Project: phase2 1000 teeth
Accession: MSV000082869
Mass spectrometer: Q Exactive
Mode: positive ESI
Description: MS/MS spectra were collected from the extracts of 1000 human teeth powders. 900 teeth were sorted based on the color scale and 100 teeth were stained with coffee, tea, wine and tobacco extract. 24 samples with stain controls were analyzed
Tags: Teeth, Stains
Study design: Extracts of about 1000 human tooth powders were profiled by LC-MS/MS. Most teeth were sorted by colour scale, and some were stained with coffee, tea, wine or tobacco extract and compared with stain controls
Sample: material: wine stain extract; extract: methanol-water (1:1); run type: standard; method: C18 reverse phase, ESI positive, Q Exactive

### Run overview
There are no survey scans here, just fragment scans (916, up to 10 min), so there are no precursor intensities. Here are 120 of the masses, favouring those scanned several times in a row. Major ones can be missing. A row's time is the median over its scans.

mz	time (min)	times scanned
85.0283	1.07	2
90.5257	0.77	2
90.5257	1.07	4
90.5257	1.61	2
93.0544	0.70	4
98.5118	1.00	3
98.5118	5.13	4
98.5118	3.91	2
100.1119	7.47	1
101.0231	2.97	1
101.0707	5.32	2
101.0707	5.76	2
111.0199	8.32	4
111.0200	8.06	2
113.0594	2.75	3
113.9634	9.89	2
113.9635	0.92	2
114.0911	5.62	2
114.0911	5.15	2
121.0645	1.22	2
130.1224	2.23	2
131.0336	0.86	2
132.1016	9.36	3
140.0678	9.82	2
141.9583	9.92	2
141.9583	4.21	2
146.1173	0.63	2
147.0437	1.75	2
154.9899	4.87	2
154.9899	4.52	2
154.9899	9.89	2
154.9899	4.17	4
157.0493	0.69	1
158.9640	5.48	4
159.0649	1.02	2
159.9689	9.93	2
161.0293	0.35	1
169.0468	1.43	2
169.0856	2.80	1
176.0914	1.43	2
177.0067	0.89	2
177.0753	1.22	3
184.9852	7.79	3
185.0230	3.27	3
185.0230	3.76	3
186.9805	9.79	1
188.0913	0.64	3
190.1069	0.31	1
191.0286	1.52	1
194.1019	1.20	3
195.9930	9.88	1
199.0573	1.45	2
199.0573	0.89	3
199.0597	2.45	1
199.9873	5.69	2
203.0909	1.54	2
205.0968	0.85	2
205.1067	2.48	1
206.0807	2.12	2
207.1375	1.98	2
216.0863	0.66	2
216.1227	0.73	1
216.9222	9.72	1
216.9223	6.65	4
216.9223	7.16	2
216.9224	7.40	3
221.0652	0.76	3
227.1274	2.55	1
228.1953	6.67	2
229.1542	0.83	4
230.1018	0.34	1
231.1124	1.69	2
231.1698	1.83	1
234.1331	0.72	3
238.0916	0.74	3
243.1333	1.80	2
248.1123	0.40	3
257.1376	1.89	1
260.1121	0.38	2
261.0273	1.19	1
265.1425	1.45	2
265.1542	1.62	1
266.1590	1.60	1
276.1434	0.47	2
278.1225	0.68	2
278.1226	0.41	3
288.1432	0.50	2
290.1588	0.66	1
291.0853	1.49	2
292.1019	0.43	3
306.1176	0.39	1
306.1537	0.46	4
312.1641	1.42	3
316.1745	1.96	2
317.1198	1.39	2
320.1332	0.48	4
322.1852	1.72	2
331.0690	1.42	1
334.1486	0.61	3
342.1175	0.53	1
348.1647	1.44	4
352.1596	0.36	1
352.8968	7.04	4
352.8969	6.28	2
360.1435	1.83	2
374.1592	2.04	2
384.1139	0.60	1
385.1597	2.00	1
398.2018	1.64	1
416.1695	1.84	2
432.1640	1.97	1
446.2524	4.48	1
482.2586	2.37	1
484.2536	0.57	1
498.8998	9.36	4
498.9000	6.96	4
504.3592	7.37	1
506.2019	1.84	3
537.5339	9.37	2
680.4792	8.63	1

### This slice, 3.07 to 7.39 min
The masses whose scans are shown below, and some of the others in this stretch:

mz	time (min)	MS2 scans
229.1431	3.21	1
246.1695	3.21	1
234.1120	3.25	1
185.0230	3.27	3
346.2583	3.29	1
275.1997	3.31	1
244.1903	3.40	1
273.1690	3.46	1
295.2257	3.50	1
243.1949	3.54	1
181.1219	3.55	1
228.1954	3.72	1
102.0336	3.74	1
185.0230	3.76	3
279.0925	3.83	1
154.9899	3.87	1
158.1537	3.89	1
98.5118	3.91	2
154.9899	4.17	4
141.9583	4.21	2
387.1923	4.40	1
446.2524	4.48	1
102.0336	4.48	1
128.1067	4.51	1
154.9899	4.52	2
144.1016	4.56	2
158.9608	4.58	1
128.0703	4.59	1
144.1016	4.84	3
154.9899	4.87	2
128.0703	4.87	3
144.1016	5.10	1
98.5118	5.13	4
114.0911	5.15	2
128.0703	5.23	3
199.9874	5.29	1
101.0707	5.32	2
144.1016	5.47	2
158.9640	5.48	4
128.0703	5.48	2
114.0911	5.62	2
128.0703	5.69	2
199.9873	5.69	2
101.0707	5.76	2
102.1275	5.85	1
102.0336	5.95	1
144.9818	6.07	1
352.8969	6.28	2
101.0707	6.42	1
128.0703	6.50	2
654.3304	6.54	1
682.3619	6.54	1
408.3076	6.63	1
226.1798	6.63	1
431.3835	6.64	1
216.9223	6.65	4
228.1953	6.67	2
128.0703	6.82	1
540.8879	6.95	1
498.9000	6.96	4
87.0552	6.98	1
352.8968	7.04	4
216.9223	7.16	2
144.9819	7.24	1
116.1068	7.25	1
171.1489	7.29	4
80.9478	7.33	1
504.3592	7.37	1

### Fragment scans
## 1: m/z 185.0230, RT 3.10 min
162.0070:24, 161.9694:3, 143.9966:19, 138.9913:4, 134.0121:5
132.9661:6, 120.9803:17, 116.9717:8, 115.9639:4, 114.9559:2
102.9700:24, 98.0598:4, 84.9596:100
Probably not a sample metabolite as such: calcium adduct ion, CaC5H9N2O3+.

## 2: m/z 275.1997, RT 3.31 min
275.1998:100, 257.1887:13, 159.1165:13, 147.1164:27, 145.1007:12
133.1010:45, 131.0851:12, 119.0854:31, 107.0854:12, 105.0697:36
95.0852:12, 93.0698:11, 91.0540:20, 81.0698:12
Ion formula C18H27O2+; adduct and structure open. Likely class: Fatty Acyls.
Peak formulas, by exact mass:
81.0698 = C6H9+
91.0540 = C7H7+
93.0698 = C7H9+
95.0852 = C7H11+
105.0697 = C8H9+
107.0854 = C8H11+
119.0854 = C9H11+
131.0851 = C10H11+
133.1010 = C10H13+
145.1007 = C11H13+
147.1164 = C11H15+
159.1165 = C12H15+
257.1887 = C18H25O+ (loss of H2O)
275.1998 = precursor

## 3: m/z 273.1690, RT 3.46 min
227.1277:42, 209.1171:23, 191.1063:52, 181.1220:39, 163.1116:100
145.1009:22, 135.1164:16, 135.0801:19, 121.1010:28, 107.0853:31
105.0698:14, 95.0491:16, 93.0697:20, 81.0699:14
Ion C14H25O5+, likely [M+H]+ of C14H24O5; structure open.
Peak formulas, by exact mass:
81.0699 = C6H9+
93.0697 = C7H9+
95.0491 = C6H7O+
105.0698 = C8H9+
107.0853 = C8H11+
121.1010 = C9H13+
135.0801 = C9H11O+
135.1164 = C10H15+
145.1009 = C11H13+
163.1116 = C11H15O+
181.1220 = C11H17O2+ (loss of C3H8O3)
191.1063 = C12H15O2+
209.1171 = C12H17O3+
227.1277 = C12H19O4+ (loss of C2H6O)

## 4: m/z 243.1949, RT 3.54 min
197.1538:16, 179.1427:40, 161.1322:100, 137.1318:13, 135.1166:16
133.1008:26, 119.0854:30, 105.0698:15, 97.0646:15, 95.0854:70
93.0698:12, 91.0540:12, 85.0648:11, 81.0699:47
Tentatively the lipid FA 12:1;O ethyl ester (C14H26O3, [M+H]+).
Peak formulas, by exact mass:
81.0699 = C6H9+
85.0648 = C5H9O+
91.0540 = C7H7+
93.0698 = C7H9+
95.0854 = C7H11+
97.0646 = C6H9O+
105.0698 = C8H9+
119.0854 = C9H11+
133.1008 = C10H13+
137.1318 = C10H17+
161.1322 = C12H17+
179.1427 = C12H19O+
197.1538 = C12H21O2+ (loss of C2H6O)

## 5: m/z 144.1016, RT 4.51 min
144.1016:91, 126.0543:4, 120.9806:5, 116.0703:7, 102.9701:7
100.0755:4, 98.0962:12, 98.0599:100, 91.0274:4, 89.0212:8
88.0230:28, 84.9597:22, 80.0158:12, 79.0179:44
Ion formula C7H14NO2+; adduct and structure open.
Peak formulas, by exact mass:
79.0179 = C5H3O+
98.0599 = C5H8NO+ (loss of C2H6O)
98.0962 = C6H12N+ (loss of CH2O2)
116.0703 = C5H10NO2+ (loss of C2H4)
144.1016 = precursor

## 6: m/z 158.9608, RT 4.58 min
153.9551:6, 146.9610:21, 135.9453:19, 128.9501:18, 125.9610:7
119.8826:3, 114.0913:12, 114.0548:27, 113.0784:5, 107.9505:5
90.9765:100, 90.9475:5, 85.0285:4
Likely inorganic or metal-containing ion.

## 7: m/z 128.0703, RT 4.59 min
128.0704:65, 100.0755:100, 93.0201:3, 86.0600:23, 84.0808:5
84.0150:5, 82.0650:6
Ion formula C6H10NO2+; adduct and structure open.
Peak formulas, by exact mass:
82.0650 = C5H8N+ (loss of CH2O2)
84.0808 = C5H10N+ (loss of CO2)
86.0600 = C4H8NO+ (loss of C2H2O)
100.0755 = C5H10NO+ (loss of CO)
128.0704 = precursor

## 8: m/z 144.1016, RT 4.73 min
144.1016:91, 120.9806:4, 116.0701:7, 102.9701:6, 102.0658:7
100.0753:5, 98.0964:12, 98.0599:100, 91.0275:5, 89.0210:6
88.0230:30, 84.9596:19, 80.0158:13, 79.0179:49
Ion formula C7H14NO2+; adduct and structure open.
Peak formulas, by exact mass:
79.0179 = C5H3O+
98.0599 = C5H8NO+ (loss of C2H6O)
98.0964 = C6H12N+ (loss of CH2O2)
100.0753 = C5H10NO+ (loss of C2H4O)
116.0701 = C5H10NO2+ (loss of C2H4)
144.1016 = precursor

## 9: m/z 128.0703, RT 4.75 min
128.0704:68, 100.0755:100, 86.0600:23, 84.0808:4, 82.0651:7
Ion formula C6H10NO2+; adduct and structure open.
Peak formulas, by exact mass:
82.0651 = C5H8N+ (loss of CH2O2)
84.0808 = C5H10N+ (loss of CO2)
86.0600 = C4H8NO+ (loss of C2H2O)
100.0755 = C5H10NO+ (loss of CO)
128.0704 = precursor

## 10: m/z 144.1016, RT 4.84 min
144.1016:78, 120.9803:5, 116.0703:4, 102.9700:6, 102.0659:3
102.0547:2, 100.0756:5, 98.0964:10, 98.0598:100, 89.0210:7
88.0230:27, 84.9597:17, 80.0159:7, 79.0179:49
Ion formula C7H14NO2+; adduct and structure open.
Peak formulas, by exact mass:
79.0179 = C5H3O+
98.0598 = C5H8NO+ (loss of C2H6O)
98.0964 = C6H12N+ (loss of CH2O2)
100.0756 = C5H10NO+ (loss of C2H4O)
116.0703 = C5H10NO2+ (loss of C2H4)
144.1016 = precursor

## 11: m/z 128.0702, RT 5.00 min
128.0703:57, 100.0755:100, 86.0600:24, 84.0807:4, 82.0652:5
Ion formula C6H10NO2+; adduct and structure open.
Peak formulas, by exact mass:
82.0652 = C5H8N+ (loss of CH2O2)
84.0807 = C5H10N+ (loss of CO2)
86.0600 = C4H8NO+ (loss of C2H2O)
100.0755 = C5H10NO+ (loss of CO)
128.0703 = precursor

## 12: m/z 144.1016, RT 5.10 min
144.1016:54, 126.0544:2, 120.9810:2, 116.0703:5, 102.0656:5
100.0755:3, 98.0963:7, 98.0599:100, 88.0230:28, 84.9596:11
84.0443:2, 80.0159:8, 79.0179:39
Ion formula C7H14NO2+; adduct and structure open.
Peak formulas, by exact mass:
79.0179 = C5H3O+
98.0599 = C5H8NO+ (loss of C2H6O)
98.0963 = C6H12N+ (loss of CH2O2)
116.0703 = C5H10NO2+ (loss of C2H4)
144.1016 = precursor

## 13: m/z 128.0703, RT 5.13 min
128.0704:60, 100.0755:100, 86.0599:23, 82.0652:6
Ion formula C6H10NO2+; adduct and structure open.
Peak formulas, by exact mass:
82.0652 = C5H8N+ (loss of CH2O2)
86.0599 = C4H8NO+ (loss of C2H2O)
100.0755 = C5H10NO+ (loss of CO)
128.0704 = precursor

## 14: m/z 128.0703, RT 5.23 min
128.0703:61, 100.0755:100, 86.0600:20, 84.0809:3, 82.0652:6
Ion formula C6H10NO2+; adduct and structure open.
Peak formulas, by exact mass:
82.0652 = C5H8N+ (loss of CH2O2)
86.0600 = C4H8NO+ (loss of C2H2O)
100.0755 = C5H10NO+ (loss of CO)
128.0703 = precursor

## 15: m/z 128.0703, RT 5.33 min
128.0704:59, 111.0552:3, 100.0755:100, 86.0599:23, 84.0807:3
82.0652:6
Ion formula C6H10NO2+; adduct and structure open.
Peak formulas, by exact mass:
82.0652 = C5H8N+ (loss of CH2O2)
86.0599 = C4H8NO+ (loss of C2H2O)
100.0755 = C5H10NO+ (loss of CO)
128.0704 = precursor

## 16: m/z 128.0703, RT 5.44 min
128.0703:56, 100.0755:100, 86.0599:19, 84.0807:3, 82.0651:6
Ion formula C6H10NO2+; adduct and structure open.
Peak formulas, by exact mass:
82.0651 = C5H8N+ (loss of CH2O2)
86.0599 = C4H8NO+ (loss of C2H2O)
100.0755 = C5H10NO+ (loss of CO)
128.0703 = precursor

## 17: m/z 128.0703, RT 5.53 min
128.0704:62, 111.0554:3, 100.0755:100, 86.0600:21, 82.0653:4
Ion formula C6H10NO2+; adduct and structure open.
Peak formulas, by exact mass:
86.0600 = C4H8NO+ (loss of C2H2O)
100.0755 = C5H10NO+ (loss of CO)
128.0704 = precursor

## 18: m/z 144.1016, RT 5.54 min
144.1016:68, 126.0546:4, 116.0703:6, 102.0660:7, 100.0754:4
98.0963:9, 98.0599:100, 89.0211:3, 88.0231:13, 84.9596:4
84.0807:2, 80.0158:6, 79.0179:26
Ion formula C7H14NO2+; adduct and structure open.
Peak formulas, by exact mass:
79.0179 = C5H3O+
98.0599 = C5H8NO+ (loss of C2H6O)
98.0963 = C6H12N+ (loss of CH2O2)
100.0754 = C5H10NO+ (loss of C2H4O)
116.0703 = C5H10NO2+ (loss of C2H4)
144.1016 = precursor

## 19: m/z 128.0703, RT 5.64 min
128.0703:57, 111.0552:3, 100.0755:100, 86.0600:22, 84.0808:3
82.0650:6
Ion formula C6H10NO2+; adduct and structure open.
Peak formulas, by exact mass:
82.0650 = C5H8N+ (loss of CH2O2)
86.0600 = C4H8NO+ (loss of C2H2O)
100.0755 = C5H10NO+ (loss of CO)
128.0703 = precursor

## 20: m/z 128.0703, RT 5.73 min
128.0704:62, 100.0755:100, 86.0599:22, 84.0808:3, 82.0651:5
Ion formula C6H10NO2+; adduct and structure open.
Peak formulas, by exact mass:
82.0651 = C5H8N+ (loss of CH2O2)
86.0599 = C4H8NO+ (loss of C2H2O)
100.0755 = C5H10NO+ (loss of CO)
128.0704 = precursor

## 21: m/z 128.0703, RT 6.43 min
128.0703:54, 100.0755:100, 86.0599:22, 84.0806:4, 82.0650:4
Ion formula C6H10NO2+; adduct and structure open.
Peak formulas, by exact mass:
82.0650 = C5H8N+ (loss of CH2O2)
84.0806 = C5H10N+ (loss of CO2)
86.0599 = C4H8NO+ (loss of C2H2O)
100.0755 = C5H10NO+ (loss of CO)
128.0703 = precursor

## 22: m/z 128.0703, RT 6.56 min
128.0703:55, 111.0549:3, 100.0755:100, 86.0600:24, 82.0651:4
Ion formula C6H10NO2+; adduct and structure open.
Peak formulas, by exact mass:
86.0600 = C4H8NO+ (loss of C2H2O)
100.0755 = C5H10NO+ (loss of CO)
128.0703 = precursor

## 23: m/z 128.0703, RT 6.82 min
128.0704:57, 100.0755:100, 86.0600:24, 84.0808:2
Ion formula C6H10NO2+; adduct and structure open.
Peak formulas, by exact mass:
86.0600 = C4H8NO+ (loss of C2H2O)
100.0755 = C5H10NO+ (loss of CO)
128.0704 = precursor

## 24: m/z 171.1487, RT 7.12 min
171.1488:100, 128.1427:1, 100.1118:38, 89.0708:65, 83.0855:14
Ion C9H19N2O+, likely [M+H]+ of C9H18N2O; structure open.
Peak formulas, by exact mass:
83.0855 = C6H11+ (loss of C3H8N2O)
89.0708 = C3H9N2O+ (loss of C6H10)
100.1118 = C6H14N+ (loss of C3H5NO)
171.1488 = precursor
Chance of each structure for C9H18N2O [M+H]+:
1-Cyclohexyl-3-ethylurea, CCNC(=O)NC1CCCCC1, p=0.24
2-amino-N-cyclohexylpropanamide, CC(N)C(=O)NC1CCCCC1, p=0.07
none of these, p=0.69

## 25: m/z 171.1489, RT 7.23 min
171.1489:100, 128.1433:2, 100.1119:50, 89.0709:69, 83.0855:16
Ion C9H19N2O+, likely [M+H]+ of C9H18N2O; structure open.
Peak formulas, by exact mass:
83.0855 = C6H11+ (loss of C3H8N2O)
89.0709 = C3H9N2O+ (loss of C6H10)
100.1119 = C6H14N+ (loss of C3H5NO)
171.1489 = precursor
Chance of each structure for C9H18N2O [M+H]+:
1-Cyclohexyl-3-ethylurea, CCNC(=O)NC1CCCCC1, p=0.24
2-amino-N-cyclohexylpropanamide, CC(N)C(=O)NC1CCCCC1, p=0.07
none of these, p=0.69

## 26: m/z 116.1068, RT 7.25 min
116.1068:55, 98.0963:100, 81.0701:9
Ion formula C6H14NO+; adduct and structure open.
Peak formulas, by exact mass:
81.0701 = C6H9+ (loss of H2O + NH3)
98.0963 = C6H12N+ (loss of H2O)
116.1068 = precursor

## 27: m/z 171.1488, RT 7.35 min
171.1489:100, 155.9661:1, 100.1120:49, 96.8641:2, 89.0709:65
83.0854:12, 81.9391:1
Ion C9H19N2O+, likely [M+H]+ of C9H18N2O; structure open.
Peak formulas, by exact mass:
83.0854 = C6H11+ (loss of C3H8N2O)
89.0709 = C3H9N2O+ (loss of C6H10)
100.1120 = C6H14N+ (loss of C3H5NO)
171.1489 = precursor
Chance of each structure for C9H18N2O [M+H]+:
1-Cyclohexyl-3-ethylurea, CCNC(=O)NC1CCCCC1, p=0.24
2-amino-N-cyclohexylpropanamide, CC(N)C(=O)NC1CCCCC1, p=0.07
none of these, p=0.69

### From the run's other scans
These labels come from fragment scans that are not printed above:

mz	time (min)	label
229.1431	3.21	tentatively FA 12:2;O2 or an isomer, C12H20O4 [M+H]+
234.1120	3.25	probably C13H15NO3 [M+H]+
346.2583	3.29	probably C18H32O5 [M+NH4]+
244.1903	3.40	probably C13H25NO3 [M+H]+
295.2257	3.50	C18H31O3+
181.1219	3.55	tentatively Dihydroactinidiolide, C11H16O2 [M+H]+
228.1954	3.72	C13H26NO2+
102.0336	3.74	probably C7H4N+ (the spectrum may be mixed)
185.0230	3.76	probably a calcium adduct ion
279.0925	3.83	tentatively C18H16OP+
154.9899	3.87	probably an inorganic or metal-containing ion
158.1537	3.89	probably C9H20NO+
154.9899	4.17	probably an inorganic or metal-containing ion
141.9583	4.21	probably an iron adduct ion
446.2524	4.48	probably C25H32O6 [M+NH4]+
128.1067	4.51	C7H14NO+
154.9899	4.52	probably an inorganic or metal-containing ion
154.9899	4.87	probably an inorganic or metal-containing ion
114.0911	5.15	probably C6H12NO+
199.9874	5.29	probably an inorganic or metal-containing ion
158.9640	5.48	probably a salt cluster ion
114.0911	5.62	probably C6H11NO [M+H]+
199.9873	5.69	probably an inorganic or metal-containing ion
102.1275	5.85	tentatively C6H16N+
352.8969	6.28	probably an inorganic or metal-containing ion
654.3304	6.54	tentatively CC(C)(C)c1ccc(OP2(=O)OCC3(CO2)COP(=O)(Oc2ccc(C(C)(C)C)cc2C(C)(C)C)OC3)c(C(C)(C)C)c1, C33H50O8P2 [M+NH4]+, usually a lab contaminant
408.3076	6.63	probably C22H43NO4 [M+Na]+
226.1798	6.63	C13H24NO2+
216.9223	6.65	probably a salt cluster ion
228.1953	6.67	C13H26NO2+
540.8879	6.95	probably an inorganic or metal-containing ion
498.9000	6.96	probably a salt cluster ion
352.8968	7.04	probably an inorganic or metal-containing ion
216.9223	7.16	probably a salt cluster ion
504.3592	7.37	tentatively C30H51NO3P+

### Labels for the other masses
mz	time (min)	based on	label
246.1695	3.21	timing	probably [M+NH4]+ of the molecule that gives 229.1431 (tentatively FA 12:2;O2 or an isomer)
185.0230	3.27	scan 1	probably a calcium adduct ion
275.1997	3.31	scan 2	C18H27O2+
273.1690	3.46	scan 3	probably C14H24O5 [M+H]+
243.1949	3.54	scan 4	tentatively FA 12:1;O ethyl ester, C14H26O3 [M+H]+
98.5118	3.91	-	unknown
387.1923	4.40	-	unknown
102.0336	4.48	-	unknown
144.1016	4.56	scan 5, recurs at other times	C7H14NO2+ (perhaps background, or a peak's tail)
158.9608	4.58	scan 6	probably an inorganic or metal-containing ion
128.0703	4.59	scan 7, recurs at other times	C6H10NO2+ (perhaps background, or a peak's tail)
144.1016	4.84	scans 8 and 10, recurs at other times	C7H14NO2+ (perhaps background, or a peak's tail)
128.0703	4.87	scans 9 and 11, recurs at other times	C6H10NO2+ (perhaps background, or a peak's tail)
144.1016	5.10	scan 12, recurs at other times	C7H14NO2+ (perhaps background, or a peak's tail)
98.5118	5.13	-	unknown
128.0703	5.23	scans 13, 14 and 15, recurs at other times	C6H10NO2+ (perhaps background, or a peak's tail)
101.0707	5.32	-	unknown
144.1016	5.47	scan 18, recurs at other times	C7H14NO2+ (perhaps background, or a peak's tail)
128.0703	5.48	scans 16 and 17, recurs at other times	C6H10NO2+ (perhaps background, or a peak's tail)
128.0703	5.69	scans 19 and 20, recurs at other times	C6H10NO2+ (perhaps background, or a peak's tail)
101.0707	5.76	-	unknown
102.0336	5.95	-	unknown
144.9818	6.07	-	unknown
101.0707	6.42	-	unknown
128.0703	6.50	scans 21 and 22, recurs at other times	C6H10NO2+ (perhaps background, or a peak's tail)
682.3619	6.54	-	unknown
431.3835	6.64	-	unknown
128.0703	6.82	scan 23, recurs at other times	C6H10NO2+ (perhaps background, or a peak's tail)
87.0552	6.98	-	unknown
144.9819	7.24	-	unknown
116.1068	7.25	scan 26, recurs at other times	C6H14NO+ (perhaps background, or a peak's tail)
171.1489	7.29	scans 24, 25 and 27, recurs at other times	probably C9H18N2O [M+H]+ (perhaps background, or a peak's tail)
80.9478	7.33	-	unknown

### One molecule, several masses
- At 3.21 min, 2 masses probably come from one molecule, tentatively FA 12:2;O2 or an isomer (C12H20O4): 229.1431 [M+H]+ and 246.1695 [M+NH4]+.